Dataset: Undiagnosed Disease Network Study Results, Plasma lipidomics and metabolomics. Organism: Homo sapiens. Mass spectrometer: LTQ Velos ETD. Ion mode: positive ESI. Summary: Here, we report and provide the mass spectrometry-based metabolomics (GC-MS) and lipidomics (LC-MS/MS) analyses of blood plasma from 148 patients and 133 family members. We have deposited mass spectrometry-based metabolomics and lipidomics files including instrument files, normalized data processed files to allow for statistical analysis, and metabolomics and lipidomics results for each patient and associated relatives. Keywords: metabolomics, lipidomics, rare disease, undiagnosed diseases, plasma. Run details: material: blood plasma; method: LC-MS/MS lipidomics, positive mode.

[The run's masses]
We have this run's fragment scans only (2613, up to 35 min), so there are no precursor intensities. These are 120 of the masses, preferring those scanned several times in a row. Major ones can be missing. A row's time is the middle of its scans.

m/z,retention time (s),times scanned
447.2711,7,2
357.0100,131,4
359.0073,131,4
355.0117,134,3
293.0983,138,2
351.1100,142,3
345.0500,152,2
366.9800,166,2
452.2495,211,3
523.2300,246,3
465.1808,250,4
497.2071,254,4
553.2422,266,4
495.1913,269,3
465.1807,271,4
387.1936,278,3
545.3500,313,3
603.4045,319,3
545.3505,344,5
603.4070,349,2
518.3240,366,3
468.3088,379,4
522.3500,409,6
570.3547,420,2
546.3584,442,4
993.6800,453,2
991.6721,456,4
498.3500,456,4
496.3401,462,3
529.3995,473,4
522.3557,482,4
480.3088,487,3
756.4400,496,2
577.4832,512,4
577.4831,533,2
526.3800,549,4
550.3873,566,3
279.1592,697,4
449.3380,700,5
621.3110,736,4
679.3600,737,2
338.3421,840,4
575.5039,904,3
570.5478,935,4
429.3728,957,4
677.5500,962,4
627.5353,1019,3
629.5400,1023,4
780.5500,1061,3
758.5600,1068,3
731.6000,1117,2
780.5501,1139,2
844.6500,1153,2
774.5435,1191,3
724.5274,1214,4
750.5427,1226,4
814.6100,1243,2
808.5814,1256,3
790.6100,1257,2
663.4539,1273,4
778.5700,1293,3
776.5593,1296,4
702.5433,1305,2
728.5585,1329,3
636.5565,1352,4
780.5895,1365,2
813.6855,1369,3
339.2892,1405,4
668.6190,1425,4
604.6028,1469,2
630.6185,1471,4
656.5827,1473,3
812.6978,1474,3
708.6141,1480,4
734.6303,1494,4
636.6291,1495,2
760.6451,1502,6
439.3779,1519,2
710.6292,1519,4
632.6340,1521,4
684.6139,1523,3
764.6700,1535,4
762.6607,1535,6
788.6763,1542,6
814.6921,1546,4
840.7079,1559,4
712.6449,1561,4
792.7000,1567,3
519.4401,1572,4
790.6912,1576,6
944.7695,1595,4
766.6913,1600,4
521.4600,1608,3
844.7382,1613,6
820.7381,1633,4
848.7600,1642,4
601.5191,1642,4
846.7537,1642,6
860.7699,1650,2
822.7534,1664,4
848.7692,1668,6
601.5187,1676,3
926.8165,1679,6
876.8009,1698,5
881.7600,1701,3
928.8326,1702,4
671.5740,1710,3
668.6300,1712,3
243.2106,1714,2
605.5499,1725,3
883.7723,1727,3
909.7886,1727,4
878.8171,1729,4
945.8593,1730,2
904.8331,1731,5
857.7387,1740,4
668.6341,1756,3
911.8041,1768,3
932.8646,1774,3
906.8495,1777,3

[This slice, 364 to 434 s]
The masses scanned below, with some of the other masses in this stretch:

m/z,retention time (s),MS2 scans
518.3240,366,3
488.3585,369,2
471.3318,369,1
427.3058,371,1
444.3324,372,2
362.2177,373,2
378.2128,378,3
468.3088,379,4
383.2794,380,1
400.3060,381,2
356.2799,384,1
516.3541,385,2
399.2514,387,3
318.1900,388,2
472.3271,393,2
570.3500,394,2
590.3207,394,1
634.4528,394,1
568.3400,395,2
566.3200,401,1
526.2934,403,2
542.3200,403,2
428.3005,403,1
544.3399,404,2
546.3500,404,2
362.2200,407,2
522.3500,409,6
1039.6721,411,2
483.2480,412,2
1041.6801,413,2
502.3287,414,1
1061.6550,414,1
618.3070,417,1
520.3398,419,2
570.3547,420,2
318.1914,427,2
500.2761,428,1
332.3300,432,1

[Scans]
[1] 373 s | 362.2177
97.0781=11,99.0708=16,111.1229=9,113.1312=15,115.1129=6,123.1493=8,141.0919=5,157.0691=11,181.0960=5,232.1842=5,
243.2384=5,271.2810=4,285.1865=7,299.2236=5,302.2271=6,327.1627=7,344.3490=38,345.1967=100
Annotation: The ion is C17H32NO7+. A better scan would help confirm this.

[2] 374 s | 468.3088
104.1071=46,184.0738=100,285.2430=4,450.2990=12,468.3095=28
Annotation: lysophosphatidylcholine; LPC 14:0; C22H46NO7P; [M+H]+.
Fragment ions: 104.1071 C5H14NO+ | 184.0738 C5H15NO4P+ | 285.2430 C17H33O3+ | 450.2990 C22H45NO6P+ loss of H2O | 468.3095 C22H47NO7P+ precursor

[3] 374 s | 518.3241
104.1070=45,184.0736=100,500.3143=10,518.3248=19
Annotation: Fragments are those of a lysophosphatidylcholine. Mass fits LPC 18:3, C26H48NO7P, as [M+H]+.
Fragment ions: 104.1070 C5H14NO+ | 184.0736 C5H15NO4P+ | 500.3143 C26H47NO6P+ loss of H2O | 518.3248 C26H49NO7P+ precursor

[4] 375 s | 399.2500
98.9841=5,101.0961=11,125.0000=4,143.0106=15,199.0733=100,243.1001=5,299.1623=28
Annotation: C18H39O7P, seen as [M+H]+. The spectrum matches Tri(butoxyethyl)phosphate, O(CCOCCCC)P(=O)(OCCOCCCC)OCCOCCCC (MSI level 2). Class: Organic phosphoric acids and derivatives.
Fragment ions: 98.9841 H4O4P+ | 101.0961 C6H13O+ from *CCOCCCC | 125.0000 C2H6O4P+ | 143.0106 C2H8O5P+ | 199.0733 C6H16O5P+ | 243.1001 C8H20O6P+ | 299.1623 C12H28O6P+ from *OP(=O)(OCCOCCCC)OCCOCCCC

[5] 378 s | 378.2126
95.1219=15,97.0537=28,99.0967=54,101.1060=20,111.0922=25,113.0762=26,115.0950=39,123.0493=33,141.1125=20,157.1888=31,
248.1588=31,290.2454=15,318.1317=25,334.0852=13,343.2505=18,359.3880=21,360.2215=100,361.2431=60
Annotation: Small ions: 111.0922 C6H11N2+.

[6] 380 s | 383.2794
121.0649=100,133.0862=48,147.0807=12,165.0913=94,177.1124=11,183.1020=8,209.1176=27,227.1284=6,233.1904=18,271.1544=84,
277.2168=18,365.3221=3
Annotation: [M+H]+ of C22H38O5, probably Triton X-45(n=4), CC(C)(C)CC(C)(C)c1ccc(OCCOCCOCCOCCO)cc1. Class: Benzene and substituted derivatives.
Structure candidates for C22H38O5 [M+H]+, most likely first: Triton X-45(n=4), CC(C)(C)CC(C)(C)c1ccc(OCCOCCOCCOCCO)cc1: 0.75 | other: 0.25
Fragment ions: 121.0649 C8H9O+ | 147.0807 C10H11O+ | 165.0913 C10H13O2+ | 183.1020 C10H15O3+ | 209.1176 C12H17O3+ | 227.1284 C12H19O4+ | 233.1904 C16H25O+ from *CCOc1ccc(C(C)(C)CC(C)(C)C)cc1 | 271.1544 C14H23O5+ from *c1ccc(OCCOCCOCCOCCO)cc1 | 277.2168 C18H29O2+ from *CCOCCOc1ccc(C(C)(C)CC(C)(C)C)cc1

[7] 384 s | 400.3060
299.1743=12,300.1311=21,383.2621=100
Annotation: Ion formula probably C22H42NO5+. A better scan would help confirm this. Some main peaks are unassigned, so the spectrum may be mixed.

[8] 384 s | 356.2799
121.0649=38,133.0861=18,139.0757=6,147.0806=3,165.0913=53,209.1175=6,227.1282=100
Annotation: [M+NH4]+ of C20H34O4; best candidate, uncertain: CC(C)(C)CC(C)(C)c1ccc(OCCOCCOCCO)cc1. Class: Benzene and substituted derivatives.
Structure candidates for C20H34O4 [M+NH4]+, most likely first: CC(C)(C)CC(C)(C)c1ccc(OCCOCCOCCO)cc1: 0.65 | CCCCCC(C)(C)c1ccc(OCCOCCOCCO)cc1: 0.06 | other: 0.29
Fragment ions: 121.0649 C8H9O+ | 139.0757 C8H11O2+ | 165.0913 C10H13O2+ | 227.1282 C12H19O4+

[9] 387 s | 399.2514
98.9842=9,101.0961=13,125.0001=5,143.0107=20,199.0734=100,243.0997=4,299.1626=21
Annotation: Tentative: Tri(butoxyethyl)phosphate (C18H39O7P, [M+H]+), C(COCCCC)OP(=O)(OCCOCCCC)OCCOCCCC, or a close isomer. Compound class: Organic phosphoric acids and derivatives.
Fragment ions: 98.9842 H4O4P+ | 101.0961 C6H13O+ | 125.0001 C2H6O4P+ | 143.0107 C2H8O5P+ | 199.0734 C6H16O5P+ | 243.0997 C8H20O6P+ | 299.1626 C12H28O6P+

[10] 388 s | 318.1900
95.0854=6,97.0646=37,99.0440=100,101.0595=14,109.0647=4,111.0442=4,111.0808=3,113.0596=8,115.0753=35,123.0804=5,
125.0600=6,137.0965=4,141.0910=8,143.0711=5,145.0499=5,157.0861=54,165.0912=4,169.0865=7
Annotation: Ion C15H28NO6+, likely [M+NH4]+ of C15H24O6; structure open.
Fragment ions: 95.0854 C7H11+ | 97.0646 C6H9O+ | 99.0440 C5H7O2+ | 101.0595 C5H9O2+ | 113.0596 C6H9O2+ | 115.0753 C6H11O2+ | 123.0804 C8H11O+ | 125.0600 C7H9O2+ | 141.0910 C8H13O2+ | 143.0711 C7H11O3+ | 145.0499 C6H9O4+ | 157.0861 C8H13O3+ | 165.0912 C10H13O2+ | 169.0865 C9H13O3+

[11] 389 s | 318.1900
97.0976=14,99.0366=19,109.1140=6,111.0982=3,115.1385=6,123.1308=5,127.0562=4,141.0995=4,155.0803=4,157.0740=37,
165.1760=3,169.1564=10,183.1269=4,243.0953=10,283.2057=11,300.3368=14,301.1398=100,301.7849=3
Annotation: The ion is C15H28NO6+. A better scan would help confirm this.

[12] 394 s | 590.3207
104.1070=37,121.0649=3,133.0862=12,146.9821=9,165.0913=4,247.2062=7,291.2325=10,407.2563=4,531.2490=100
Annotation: Tentatively the lipid LPC 22:6 (C30H50NO7P, [M+Na]+).
Fragment ions: 104.1070 C5H14NO+ | 146.9821 C2H5NaO4P+ | 165.0913 C10H13O2+ | 247.2062 C17H27O+ | 291.2325 C19H31O2+ | 531.2490 C27H41NaO7P+ loss of C3H9N

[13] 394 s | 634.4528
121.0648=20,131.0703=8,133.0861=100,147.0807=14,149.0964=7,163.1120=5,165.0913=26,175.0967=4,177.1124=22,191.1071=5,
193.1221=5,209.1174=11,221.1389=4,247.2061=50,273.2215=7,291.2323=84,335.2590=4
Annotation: [M+NH4]+ of C33H60O10; best candidate, uncertain: Nonoxynol-9, CCCCCCCCCc1ccc(OCCOCCOCCOCCOCCOCCOCCOCCOCCO)cc1. Class: Phenol ethers.
Structure candidates for C33H60O10 [M+NH4]+, most likely first: Nonoxynol-9, CCCCCCCCCc1ccc(OCCOCCOCCOCCOCCOCCOCCOCCOCCO)cc1: 0.52 | CCC(C)CCC(CC)c1ccc(OCCOCCOCCOCCOCCOCCOCCOCCOCCO)cc1: 0.07 | CCC(C)CC(C)(CC)c1ccc(OCCOCCOCCOCCOCCOCCOCCOCCOCCO)cc1: 0.06 | CCCCCCC(C)(C)c1ccc(OCCOCCOCCOCCOCCOCCOCCOCCOCCO)cc1: 0.05 | other: 0.30
Fragment ions: 121.0648 C8H9O+ | 131.0703 C6H11O3+ | 133.0861 C6H13O3+ | 147.0807 C10H11O+ | 149.0964 C10H13O+ | 163.1120 C11H15O+ | 165.0913 C10H13O2+ | 177.1124 C8H17O4+ | 191.1071 C12H15O2+ | 193.1221 C12H17O2+ | 209.1174 C12H17O3+ | 221.1389 C10H21O5+ | 247.2061 C17H27O+ | 273.2215 C19H29O+ | 291.2323 C19H31O2+ | 335.2590 C21H35O3+

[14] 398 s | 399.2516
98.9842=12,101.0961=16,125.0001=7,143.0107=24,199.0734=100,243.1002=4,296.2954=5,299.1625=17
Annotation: Formula C18H39O7P, ion [M+H]+. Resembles Tri(butoxyethyl)phosphate (CCCCOCCOP(=O)(OCCOCCCC)OCCOCCCC) but not peak for peak; possibly an isomer. (Organic acids and derivatives > Organic phosphoric acids and derivatives).
Fragment ions: 125.0001 C2H6O4P+ | 143.0107 C2H8O5P+ | 199.0734 C6H16O5P+ | 243.1002 C8H20O6P+ | 299.1625 C12H28O6P+

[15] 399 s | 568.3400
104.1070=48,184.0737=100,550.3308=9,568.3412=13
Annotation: Elutes with scan 12, and together they fit one molecule, C30H50NO7P, as [M+Na]+ there and [M+H]+ here. Lipid: LPC 22:6 (C30H50NO7P, [M+H]+).
Fragment ions: 104.1070 C5H14NO+ | 184.0737 C5H15NO4P+ | 550.3308 C30H49NO6P+ loss of H2O | 568.3412 C30H51NO7P+ precursor

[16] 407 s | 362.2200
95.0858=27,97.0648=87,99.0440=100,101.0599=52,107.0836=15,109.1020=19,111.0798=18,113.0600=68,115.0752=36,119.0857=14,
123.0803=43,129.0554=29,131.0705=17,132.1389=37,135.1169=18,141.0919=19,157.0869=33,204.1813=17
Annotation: The ion is C17H32NO7+.
Fragment ions: 95.0858 C7H11+ | 97.0648 C6H9O+ | 99.0440 C5H7O2+ | 101.0599 C5H9O2+ | 109.1020 C8H13+ | 111.0798 C7H11O+ | 113.0600 C6H9O2+ | 115.0752 C6H11O2+ | 119.0857 C9H11+ | 123.0803 C8H11O+ | 129.0554 C6H9O3+ | 131.0705 C6H11O3+ | 135.1169 C10H15+ | 141.0919 C8H13O2+ | 157.0869 C8H13O3+

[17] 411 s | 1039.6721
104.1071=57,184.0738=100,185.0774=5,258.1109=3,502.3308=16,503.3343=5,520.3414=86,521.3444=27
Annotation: Ion formula probably C52H101N2O14P2+. Class: Glycerophospholipids.
Fragment ions: 104.1071 C5H14NO+ | 184.0738 C5H15NO4P+

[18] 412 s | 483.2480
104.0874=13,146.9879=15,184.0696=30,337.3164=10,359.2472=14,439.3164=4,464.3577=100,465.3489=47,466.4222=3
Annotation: Ion formula probably C23H41NaO7P+. Another ion of the same compound would help confirm this.

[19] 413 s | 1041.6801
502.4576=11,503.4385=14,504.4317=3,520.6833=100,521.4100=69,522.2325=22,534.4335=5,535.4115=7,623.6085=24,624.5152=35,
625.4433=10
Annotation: Ion formula probably C52H101N2O14P2+. The selected precursor is its M+2 isotope peak.

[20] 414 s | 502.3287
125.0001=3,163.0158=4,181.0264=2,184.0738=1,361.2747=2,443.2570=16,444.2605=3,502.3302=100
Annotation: Ion formula probably C26H49NO6P+.
Fragment ions: 125.0001 C2H6O4P+ | 163.0158 C5H8O4P+ | 181.0264 C5H10O5P+ | 184.0738 C5H15NO4P+ | 361.2747 C23H37O3+ | 443.2570 C23H40O6P+ loss of C3H9N | 502.3302 C26H49NO6P+ precursor

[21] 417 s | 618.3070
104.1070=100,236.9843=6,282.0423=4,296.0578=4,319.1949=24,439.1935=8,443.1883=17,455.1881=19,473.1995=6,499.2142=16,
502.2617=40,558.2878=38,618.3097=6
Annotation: Precursor loses C2H4O2 to 558.2878. Small ions: 104.1070 C5H14NO+. Often a marker: 104.1070 (choline); isomers are possible.

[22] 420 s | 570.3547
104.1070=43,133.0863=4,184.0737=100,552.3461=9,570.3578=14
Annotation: Fragments are those of a lysophosphatidylcholine. Mass fits LPC 22:5, C30H52NO7P, as [M+H]+.
Fragment ions: 104.1070 C5H14NO+ | 184.0737 C5H15NO4P+ | 552.3461 C30H51NO6P+ loss of H2O | 570.3578 C30H53NO7P+ precursor

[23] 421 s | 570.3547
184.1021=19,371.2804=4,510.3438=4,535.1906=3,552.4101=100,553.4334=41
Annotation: Ion formula probably C30H53NO7P+. Some main peaks are unassigned, so the spectrum may be mixed.

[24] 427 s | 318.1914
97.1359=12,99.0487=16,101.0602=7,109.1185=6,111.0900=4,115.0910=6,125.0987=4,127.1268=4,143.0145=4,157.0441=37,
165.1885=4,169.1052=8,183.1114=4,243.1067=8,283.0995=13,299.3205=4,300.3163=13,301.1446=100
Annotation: The ion is C15H28NO6+. A better scan would help confirm this. Some main peaks are unassigned, so the spectrum may be mixed.

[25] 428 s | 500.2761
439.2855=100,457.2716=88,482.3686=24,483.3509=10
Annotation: Ion formula probably C23H44NNaO7P+. A better scan would help confirm this.

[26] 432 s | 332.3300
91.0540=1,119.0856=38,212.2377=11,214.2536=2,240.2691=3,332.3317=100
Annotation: [M]+ of C23H42N; probably dodecyl-[(4-ethylphenyl)methyl]-dimethylazanium, CCCCCCCCCCCC[N+](C)(C)Cc1ccc(CC)cc1 or a near isomer. Class: Benzene and substituted derivatives.
Fragment ions: 119.0856 C9H11+ | 212.2377 C14H30N+ | 214.2536 C14H32N+ | 240.2691 C16H34N+ loss of C7H8 | 332.3317 C23H42N+ precursor

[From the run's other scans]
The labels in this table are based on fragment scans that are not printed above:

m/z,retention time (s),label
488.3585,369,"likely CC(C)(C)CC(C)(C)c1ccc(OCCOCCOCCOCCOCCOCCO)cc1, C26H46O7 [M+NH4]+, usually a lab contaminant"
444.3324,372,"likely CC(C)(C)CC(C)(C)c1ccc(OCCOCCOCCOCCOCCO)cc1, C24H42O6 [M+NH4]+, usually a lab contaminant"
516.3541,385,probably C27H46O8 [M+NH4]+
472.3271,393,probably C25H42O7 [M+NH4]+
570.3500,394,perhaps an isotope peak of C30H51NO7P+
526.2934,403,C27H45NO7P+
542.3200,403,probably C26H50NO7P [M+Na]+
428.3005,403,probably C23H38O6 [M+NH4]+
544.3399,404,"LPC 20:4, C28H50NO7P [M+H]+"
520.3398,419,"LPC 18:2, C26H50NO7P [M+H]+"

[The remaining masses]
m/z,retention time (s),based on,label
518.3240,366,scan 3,"LPC 18:3, C26H48NO7P [M+H]+"
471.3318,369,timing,"probably [M+H]+ of the molecule that gives 488.3585 (C26H46O7), usually a lab contaminant"
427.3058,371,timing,"probably [M+H]+ of the molecule that gives 444.3324 (likely CC(C)(C)CC(C)(C)c1ccc(OCCOCCOCCOCCOCCO)cc1), usually a lab contaminant"
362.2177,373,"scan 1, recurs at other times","probably C17H32NO7+ (perhaps background, or a peak's tail)"
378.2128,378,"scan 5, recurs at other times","no label (perhaps background, or a peak's tail)"
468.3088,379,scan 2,"LPC 14:0, C22H46NO7P [M+H]+"
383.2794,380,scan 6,"likely Triton X-45(n=4), C22H38O5 [M+H]+, usually a lab contaminant"
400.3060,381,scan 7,"tentatively C22H42NO5+ (the spectrum may be mixed), in a PEG-type series, so probably a contaminant"
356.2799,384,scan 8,"tentatively CC(C)(C)CC(C)(C)c1ccc(OCCOCCOCCO)cc1, C20H34O4 [M+NH4]+, usually a lab contaminant"
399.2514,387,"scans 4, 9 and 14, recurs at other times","putatively Tri(butoxyethyl)phosphate, C18H39O7P [M+H]+, usually a lab contaminant (perhaps background, or a peak's tail)"
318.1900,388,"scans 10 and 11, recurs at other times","probably C15H24O6 [M+NH4]+ (perhaps background, or a peak's tail)"
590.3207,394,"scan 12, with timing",probably [M+Na]+ of the molecule that gives 568.3400 (LPC 22:6)
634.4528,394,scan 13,"tentatively Nonoxynol-9, C33H60O10 [M+NH4]+, usually a lab contaminant"
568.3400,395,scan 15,"LPC 22:6, C30H50NO7P [M+H]+"
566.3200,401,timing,probably [M+Na]+ of the molecule that gives 544.3399 (LPC 20:4)
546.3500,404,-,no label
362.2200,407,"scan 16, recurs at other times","C17H32NO7+ (perhaps background, or a peak's tail)"
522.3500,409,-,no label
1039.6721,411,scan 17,tentatively C52H101N2O14P2+
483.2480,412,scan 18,tentatively C23H41NaO7P+
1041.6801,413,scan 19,perhaps an isotope peak of C52H101N2O14P2+
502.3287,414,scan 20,tentatively C26H49NO6P+
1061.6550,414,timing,probably [2M+Na]+ of the molecule that gives 520.3398 (LPC 18:2)
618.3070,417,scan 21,no label
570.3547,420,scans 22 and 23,"LPC 22:5, C30H52NO7P [M+H]+"
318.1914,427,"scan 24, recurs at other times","probably C15H28NO6+ (the spectrum may be mixed) (perhaps background, or a peak's tail)"
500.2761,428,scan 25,tentatively C23H44NNaO7P+
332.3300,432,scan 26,"likely dodecyl-[(4-ethylphenyl)methyl]-dimethylazanium or an isomer, C23H42N [M]+, usually a lab contaminant"

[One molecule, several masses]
- At 369 s, 2 masses probably come from one molecule, likely CC(C)(C)CC(C)(C)c1ccc(OCCOCCOCCOCCOCCOCCO)cc1 (C26H46O7), usually a lab contaminant: 488.3585 [M+NH4]+ and 471.3318 [M+H]+.
- At 372 s, 2 masses probably come from one molecule, likely CC(C)(C)CC(C)(C)c1ccc(OCCOCCOCCOCCOCCO)cc1 (C24H42O6), usually a lab contaminant: 444.3324 [M+NH4]+ and 427.3058 [M+H]+.
- At 395 s, 2 masses probably come from one molecule, LPC 22:6 (C30H50NO7P): 568.3400 [M+H]+ and 590.3207 [M+Na]+.
- At 404 s, 2 masses probably come from one molecule, LPC 20:4 (C28H50NO7P): 544.3399 [M+H]+ and 566.3200 [M+Na]+.
- At 419 s, 2 masses probably come from one molecule, LPC 18:2 (C26H50NO7P): 520.3398 [M+H]+ and 1061.6550 [2M+Na]+.